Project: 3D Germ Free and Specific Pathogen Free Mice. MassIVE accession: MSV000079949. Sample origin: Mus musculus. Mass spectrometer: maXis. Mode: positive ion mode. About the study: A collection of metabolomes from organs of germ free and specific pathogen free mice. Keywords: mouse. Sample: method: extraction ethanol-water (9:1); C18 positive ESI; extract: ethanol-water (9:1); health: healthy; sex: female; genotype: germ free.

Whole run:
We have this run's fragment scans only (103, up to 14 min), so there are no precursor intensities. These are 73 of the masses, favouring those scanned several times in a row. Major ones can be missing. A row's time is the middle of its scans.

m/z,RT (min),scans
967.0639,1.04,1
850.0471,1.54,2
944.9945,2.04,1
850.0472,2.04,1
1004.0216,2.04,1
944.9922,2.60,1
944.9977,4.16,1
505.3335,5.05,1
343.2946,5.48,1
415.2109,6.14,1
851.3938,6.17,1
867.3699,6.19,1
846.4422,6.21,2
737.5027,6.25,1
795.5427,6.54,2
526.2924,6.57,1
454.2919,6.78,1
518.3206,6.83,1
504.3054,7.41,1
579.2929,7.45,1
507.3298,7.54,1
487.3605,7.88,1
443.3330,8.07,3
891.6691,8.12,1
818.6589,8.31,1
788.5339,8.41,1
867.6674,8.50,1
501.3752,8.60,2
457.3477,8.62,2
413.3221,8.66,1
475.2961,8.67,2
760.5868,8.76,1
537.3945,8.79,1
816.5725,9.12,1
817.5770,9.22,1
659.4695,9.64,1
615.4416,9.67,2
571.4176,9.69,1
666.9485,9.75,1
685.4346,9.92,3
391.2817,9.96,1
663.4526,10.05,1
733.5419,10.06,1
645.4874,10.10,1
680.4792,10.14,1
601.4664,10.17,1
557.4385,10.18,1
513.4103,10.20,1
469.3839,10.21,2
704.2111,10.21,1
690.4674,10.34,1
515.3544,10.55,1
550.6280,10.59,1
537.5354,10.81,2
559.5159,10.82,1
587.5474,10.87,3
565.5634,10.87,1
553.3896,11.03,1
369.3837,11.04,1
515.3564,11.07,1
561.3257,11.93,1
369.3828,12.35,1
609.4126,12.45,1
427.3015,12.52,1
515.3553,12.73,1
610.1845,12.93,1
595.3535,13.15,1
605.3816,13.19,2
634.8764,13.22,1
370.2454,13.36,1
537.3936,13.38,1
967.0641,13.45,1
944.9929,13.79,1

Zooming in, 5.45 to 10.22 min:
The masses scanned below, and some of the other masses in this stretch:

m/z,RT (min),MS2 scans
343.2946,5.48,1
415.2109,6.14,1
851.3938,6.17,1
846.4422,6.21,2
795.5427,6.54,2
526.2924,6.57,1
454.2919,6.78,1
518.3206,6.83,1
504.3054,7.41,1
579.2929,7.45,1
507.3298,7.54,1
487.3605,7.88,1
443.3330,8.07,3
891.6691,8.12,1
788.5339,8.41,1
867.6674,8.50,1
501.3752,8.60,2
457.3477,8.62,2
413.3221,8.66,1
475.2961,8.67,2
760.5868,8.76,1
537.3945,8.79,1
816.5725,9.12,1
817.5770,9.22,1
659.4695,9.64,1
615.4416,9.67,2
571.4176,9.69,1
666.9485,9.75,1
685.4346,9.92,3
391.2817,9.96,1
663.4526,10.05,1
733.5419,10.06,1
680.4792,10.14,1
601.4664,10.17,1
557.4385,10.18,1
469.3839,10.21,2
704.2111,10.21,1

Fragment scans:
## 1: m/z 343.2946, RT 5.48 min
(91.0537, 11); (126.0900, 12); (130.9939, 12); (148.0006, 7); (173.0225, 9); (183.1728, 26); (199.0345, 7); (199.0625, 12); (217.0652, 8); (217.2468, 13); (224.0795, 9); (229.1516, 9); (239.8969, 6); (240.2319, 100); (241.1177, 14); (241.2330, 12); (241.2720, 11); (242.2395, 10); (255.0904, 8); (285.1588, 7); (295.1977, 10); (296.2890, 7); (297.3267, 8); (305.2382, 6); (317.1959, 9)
Ion formula C19H39N2O3+; adduct and structure open.

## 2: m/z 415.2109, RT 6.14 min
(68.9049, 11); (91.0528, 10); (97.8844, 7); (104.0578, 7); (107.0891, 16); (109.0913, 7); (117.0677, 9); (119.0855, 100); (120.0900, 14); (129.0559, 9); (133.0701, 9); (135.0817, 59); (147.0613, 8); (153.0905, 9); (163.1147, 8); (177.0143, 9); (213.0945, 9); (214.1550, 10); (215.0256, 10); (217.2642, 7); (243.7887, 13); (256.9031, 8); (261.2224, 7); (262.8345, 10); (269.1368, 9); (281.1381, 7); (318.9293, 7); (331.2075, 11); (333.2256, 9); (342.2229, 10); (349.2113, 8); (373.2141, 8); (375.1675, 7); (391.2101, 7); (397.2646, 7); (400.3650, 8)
Ion formula C24H31O6+; adduct and structure open.

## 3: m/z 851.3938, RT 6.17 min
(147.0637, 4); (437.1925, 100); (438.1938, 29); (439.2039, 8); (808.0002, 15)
Best ion formula, uncertain: C48H60NaO12+. (p = 0.79)

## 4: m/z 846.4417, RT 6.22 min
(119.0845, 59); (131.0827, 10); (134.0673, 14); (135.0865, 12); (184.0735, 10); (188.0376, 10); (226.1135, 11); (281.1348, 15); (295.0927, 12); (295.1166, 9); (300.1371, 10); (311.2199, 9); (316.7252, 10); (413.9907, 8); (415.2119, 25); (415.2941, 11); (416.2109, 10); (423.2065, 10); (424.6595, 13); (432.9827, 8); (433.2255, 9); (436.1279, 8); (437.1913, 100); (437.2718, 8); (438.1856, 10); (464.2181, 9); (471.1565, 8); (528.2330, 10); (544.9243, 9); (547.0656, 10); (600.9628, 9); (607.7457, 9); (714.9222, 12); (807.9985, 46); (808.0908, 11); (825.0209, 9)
Best ion formula, uncertain: C48H64NO12+. This ion alone may not settle the call. (p = 0.77).
Peak assignments: 438.1856: C32H24NO+; 437.1913: C33H25O+; 416.2109: C16H34NO11+; 415.2119: C24H31O6+; 311.2199: C18H31O4+; 300.1371: C21H18NO+; 295.1166: C15H19O6+; 119.0845: C9H11+

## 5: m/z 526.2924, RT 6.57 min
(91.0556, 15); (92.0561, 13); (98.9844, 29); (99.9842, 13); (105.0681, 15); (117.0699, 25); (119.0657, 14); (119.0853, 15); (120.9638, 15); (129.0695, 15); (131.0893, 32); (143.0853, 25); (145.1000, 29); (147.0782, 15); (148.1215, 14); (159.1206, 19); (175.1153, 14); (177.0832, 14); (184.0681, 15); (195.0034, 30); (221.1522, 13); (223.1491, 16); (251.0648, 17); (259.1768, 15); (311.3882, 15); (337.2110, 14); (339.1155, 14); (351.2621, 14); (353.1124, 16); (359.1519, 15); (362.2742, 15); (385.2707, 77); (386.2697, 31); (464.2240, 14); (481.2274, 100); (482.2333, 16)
Best ion formula, uncertain: C27H45NO7P+.

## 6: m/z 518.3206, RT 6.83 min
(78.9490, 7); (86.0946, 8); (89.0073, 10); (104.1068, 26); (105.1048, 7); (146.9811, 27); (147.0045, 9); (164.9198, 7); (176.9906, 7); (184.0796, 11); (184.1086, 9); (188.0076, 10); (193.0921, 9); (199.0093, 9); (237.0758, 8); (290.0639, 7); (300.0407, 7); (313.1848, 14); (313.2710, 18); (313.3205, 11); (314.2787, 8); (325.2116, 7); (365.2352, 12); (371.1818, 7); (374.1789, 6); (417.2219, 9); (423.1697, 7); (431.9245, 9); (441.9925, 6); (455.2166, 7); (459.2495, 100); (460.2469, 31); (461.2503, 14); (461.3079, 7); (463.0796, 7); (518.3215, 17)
Probably LPC 16:0, C24H50NO7P, as [M+Na]+. (p = 0.89).
Peak assignments: 518.3215: C24H50NNaO7P+ precursor; 459.2495: C21H41NaO7P+ loss of C3H9N; 188.0076: C4H8NNaO4P+; 146.9811: C2H5NaO4P+; 104.1068: C5H14NO+

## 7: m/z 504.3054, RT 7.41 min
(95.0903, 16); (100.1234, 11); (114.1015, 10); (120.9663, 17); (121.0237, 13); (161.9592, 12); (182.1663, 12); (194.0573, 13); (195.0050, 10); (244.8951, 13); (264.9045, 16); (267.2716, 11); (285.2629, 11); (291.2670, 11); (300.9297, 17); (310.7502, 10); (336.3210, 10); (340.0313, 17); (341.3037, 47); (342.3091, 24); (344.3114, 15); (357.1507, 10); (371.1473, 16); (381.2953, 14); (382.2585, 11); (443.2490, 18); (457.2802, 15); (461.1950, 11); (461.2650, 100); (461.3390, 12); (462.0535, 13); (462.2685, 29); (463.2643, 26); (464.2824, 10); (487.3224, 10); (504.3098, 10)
Probably LPE 18:0, C23H48NO7P, as [M+Na]+.

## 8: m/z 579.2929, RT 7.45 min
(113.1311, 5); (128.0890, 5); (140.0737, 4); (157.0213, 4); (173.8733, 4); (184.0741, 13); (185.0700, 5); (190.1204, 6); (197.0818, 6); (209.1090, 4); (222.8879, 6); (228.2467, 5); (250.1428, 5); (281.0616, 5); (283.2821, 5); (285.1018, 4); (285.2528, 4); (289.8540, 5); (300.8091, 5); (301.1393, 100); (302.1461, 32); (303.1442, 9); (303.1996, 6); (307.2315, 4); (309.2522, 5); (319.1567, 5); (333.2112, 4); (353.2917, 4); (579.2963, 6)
Best ion formula, uncertain: C32H44NaO8+. A better scan would help confirm this. (p = 0.82).
Peak assignments: 579.2963: C32H44NaO8+ precursor; 301.1393: C16H22NaO4+; 281.0616: C11H14NaO7+; 197.0818: C10H13O4+

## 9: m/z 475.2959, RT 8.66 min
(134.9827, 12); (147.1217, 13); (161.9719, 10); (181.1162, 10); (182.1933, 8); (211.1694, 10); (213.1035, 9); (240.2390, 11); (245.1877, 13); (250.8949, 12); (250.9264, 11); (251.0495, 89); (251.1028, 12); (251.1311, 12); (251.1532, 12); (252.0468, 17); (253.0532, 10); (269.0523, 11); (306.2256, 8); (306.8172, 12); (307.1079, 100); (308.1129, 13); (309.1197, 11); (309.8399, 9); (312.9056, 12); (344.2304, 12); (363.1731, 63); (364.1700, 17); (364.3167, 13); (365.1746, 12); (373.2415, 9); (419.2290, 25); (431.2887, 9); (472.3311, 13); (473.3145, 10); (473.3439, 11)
Best ion formula, uncertain: C28H44O4P+. Some main peaks are unassigned, so the spectrum may be mixed.

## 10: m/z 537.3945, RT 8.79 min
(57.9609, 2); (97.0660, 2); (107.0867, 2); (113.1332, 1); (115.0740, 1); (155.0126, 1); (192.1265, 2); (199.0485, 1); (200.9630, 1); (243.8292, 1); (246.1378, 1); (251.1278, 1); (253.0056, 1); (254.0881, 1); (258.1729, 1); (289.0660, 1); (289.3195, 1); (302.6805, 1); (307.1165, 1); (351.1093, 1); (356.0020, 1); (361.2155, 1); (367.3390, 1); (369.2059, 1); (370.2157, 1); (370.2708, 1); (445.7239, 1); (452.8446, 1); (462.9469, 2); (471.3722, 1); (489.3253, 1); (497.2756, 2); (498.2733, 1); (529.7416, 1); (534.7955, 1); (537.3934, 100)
Best ion formula, uncertain: C35H53O4+.

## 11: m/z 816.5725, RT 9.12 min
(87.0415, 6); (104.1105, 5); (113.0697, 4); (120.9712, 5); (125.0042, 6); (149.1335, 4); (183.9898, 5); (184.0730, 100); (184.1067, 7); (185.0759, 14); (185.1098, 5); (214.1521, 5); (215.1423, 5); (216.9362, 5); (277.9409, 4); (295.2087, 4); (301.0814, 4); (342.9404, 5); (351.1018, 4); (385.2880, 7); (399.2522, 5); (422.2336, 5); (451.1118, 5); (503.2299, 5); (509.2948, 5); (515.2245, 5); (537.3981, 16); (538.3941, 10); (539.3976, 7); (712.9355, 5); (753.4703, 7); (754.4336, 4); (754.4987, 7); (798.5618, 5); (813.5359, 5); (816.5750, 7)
Probably PC 36:3;O2, C44H82NO10P, as [M+H]+. (p = 0.75).
Peak assignments: 816.5750: C44H83NO10P+ precursor; 798.5618: C44H81NO9P+ loss of H2O; 754.4987: C41H73NO9P+; 539.3976: C31H55O7+; 422.2336: C26H32NO4+; 215.1423: C15H19O+; 184.0730: C5H15NO4P+; 149.1335: C11H17+

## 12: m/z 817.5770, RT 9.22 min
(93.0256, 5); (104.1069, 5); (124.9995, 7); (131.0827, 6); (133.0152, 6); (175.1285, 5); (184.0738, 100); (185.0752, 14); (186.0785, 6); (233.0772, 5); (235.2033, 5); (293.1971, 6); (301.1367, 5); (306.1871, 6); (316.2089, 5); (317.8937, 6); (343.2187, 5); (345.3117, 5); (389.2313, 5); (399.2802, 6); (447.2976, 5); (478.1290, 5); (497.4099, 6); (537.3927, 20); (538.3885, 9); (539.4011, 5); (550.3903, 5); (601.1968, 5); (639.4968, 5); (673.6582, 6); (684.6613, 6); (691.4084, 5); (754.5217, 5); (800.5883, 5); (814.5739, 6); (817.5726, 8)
Tentatively the lipid PC 36:3;O2 (C44H82NO10P, [M+H]+). What was isolated is the M+1 isotope of that ion. (p = 0.60)

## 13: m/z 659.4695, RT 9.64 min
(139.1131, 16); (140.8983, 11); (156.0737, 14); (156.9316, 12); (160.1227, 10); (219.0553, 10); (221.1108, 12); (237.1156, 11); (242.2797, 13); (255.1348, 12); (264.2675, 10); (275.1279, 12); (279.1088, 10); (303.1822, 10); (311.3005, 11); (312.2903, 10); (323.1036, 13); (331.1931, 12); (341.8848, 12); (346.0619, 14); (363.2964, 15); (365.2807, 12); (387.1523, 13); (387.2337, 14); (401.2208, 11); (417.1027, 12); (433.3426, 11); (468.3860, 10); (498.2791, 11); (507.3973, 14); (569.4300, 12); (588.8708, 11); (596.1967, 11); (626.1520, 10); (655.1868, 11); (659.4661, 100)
Best ion formula, uncertain: C34H68NaO10+. This ion alone may not settle the call.

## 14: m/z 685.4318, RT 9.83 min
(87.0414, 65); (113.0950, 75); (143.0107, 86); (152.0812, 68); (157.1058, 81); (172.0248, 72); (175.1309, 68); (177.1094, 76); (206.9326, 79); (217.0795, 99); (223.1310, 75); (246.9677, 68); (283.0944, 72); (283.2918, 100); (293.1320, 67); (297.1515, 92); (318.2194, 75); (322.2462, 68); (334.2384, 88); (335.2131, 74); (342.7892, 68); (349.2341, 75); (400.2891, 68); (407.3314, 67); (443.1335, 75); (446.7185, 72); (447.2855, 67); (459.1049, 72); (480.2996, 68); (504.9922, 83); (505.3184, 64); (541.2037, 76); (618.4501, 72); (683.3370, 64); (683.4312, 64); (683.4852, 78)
Best ion formula, uncertain: C42H63NaO4P+. This ion alone may not settle the call.

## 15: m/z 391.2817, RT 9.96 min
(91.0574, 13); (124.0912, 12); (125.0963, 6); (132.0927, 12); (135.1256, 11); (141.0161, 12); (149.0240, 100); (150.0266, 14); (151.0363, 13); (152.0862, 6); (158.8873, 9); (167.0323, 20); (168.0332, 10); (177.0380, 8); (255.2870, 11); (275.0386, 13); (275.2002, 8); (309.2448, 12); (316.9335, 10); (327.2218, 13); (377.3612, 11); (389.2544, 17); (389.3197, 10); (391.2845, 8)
Ion formula C24H39O4+; adduct and structure open. A better scan would help confirm this.

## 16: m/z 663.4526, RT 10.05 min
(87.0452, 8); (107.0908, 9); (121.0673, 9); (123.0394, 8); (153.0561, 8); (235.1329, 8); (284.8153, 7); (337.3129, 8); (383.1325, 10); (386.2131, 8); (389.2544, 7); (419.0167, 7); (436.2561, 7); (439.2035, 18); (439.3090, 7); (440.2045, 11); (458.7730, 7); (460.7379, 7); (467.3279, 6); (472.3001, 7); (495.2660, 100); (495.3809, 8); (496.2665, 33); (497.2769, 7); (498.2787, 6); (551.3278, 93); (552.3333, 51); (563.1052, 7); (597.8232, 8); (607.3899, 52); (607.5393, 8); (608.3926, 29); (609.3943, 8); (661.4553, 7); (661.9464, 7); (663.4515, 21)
Likely Tris(2,4-di-tert-butylphenyl)phosphate, CC(C)(C)c1ccc(OP(=O)(Oc2ccc(C(C)(C)C)cc2C(C)(C)C)Oc2ccc(C(C)(C)C)cc2C(C)(C)C)c(C(C)(C)C)c1 (C42H63O4P, [M+H]+). (p = 0.79). Likely class: Organic phosphoric acids and derivatives.
Peak assignments: 663.4515: C42H64O4P+ precursor; 607.3899: C38H56O4P+ loss of C4H8; 552.3333: C34H49O4P+•; 551.3278: C34H48O4P+ loss of C8H16; 495.2660: C30H40O4P+ loss of C12H24; 439.2035: C26H32O4P+
Structure candidates for C42H63O4P [M+H]+, most likely first: Tris(2,4-di-tert-butylphenyl)phosphate, CC(C)(C)c1ccc(OP(=O)(Oc2ccc(C(C)(C)C)cc2C(C)(C)C)Oc2ccc(C(C)(C)C)cc2C(C)(C)C)c(C(C)(C)C)c1 (79%); something else (21%)

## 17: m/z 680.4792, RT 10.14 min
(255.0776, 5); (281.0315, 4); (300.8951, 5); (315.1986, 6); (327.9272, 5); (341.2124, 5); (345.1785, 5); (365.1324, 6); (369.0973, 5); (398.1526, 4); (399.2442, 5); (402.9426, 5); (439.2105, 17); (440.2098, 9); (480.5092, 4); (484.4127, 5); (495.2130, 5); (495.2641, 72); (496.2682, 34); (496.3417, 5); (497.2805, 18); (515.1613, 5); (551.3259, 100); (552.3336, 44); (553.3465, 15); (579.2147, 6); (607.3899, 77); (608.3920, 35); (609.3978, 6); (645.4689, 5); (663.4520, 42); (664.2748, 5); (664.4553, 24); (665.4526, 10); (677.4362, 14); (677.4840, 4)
Likely Tris(2,4-di-tert-butylphenyl)phosphate, CC(C)(C)c1ccc(OP(=O)(Oc2ccc(C(C)(C)C)cc2C(C)(C)C)Oc2ccc(C(C)(C)C)cc2C(C)(C)C)c(C(C)(C)C)c1 (C42H63O4P, [M+NH4]+). (p = 0.78).
Peak assignments: 665.4526: C41H64NO4P+•; 663.4520: C42H64O4P+ loss of NH3; 607.3899: C38H56O4P+ loss of C4H11N; 553.3465: C34H50O4P+ loss of C8H17N; 552.3336: C34H49O4P+•; 551.3259: C34H48O4P+ loss of C8H19N; 497.2805: C30H42O4P+ loss of C12H25N; 495.2641: C30H40O4P+ loss of C12H27N; 398.1526: C22H25NO4P+; 255.0776: C12H16O4P+
Structure candidates for C42H63O4P [M+NH4]+, most likely first: Tris(2,4-di-tert-butylphenyl)phosphate, CC(C)(C)c1ccc(OP(=O)(Oc2ccc(C(C)(C)C)cc2C(C)(C)C)Oc2ccc(C(C)(C)C)cc2C(C)(C)C)c(C(C)(C)C)c1 (78%); something else (22%)

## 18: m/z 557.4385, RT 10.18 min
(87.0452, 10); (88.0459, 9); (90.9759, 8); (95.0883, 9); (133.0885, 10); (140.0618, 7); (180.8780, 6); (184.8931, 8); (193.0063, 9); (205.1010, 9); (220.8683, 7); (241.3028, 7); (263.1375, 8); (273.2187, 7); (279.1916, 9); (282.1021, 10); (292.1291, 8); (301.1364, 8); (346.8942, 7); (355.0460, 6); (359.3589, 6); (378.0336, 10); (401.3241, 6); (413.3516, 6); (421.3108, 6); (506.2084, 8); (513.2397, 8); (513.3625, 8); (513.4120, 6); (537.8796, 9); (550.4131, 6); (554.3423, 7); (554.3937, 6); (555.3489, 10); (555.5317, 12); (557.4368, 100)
Best ion formula, uncertain: C30H62NaO7+. This ion alone may not settle the call.

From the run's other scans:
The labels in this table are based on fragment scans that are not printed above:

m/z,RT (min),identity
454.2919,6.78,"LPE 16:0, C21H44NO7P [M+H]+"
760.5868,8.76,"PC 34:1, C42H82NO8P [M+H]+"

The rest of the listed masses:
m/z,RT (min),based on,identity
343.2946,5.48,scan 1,probably C19H39N2O3+
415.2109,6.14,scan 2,probably C24H31O6+
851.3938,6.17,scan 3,tentatively C48H60NaO12+
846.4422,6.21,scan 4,tentatively C48H64NO12+
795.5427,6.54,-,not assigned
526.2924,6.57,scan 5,tentatively C27H45NO7P+
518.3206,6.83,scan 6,"likely LPC 16:0, C24H50NO7P [M+Na]+"
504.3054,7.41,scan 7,"likely LPE 18:0, C23H48NO7P [M+Na]+"
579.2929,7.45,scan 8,tentatively C32H44NaO8+
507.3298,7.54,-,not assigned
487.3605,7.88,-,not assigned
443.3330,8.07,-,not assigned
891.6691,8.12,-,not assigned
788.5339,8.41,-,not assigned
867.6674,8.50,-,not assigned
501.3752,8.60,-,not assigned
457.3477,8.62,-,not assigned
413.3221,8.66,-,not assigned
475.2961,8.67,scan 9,tentatively C28H44O4P+ (the spectrum may be mixed)
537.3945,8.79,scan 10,tentatively C35H53O4+
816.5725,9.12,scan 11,"likely PC 36:3;O2, C44H82NO10P [M+H]+"
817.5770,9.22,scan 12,perhaps an isotope peak of C44H83NO10P+
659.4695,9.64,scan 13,tentatively C34H68NaO10+
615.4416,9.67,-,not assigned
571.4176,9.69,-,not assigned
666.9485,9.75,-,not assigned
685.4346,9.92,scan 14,tentatively C42H63NaO4P+
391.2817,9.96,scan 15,probably C24H39O4+
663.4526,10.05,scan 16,"likely Tris(2,4-di-tert-butylphenyl)phosphate, C42H63O4P [M+H]+, usually a lab contaminant"
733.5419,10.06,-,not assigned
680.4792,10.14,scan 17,"likely Tris(2,4-di-tert-butylphenyl)phosphate, C42H63O4P [M+NH4]+, usually a lab contaminant"
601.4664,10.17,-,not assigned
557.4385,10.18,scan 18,tentatively C30H62NaO7+
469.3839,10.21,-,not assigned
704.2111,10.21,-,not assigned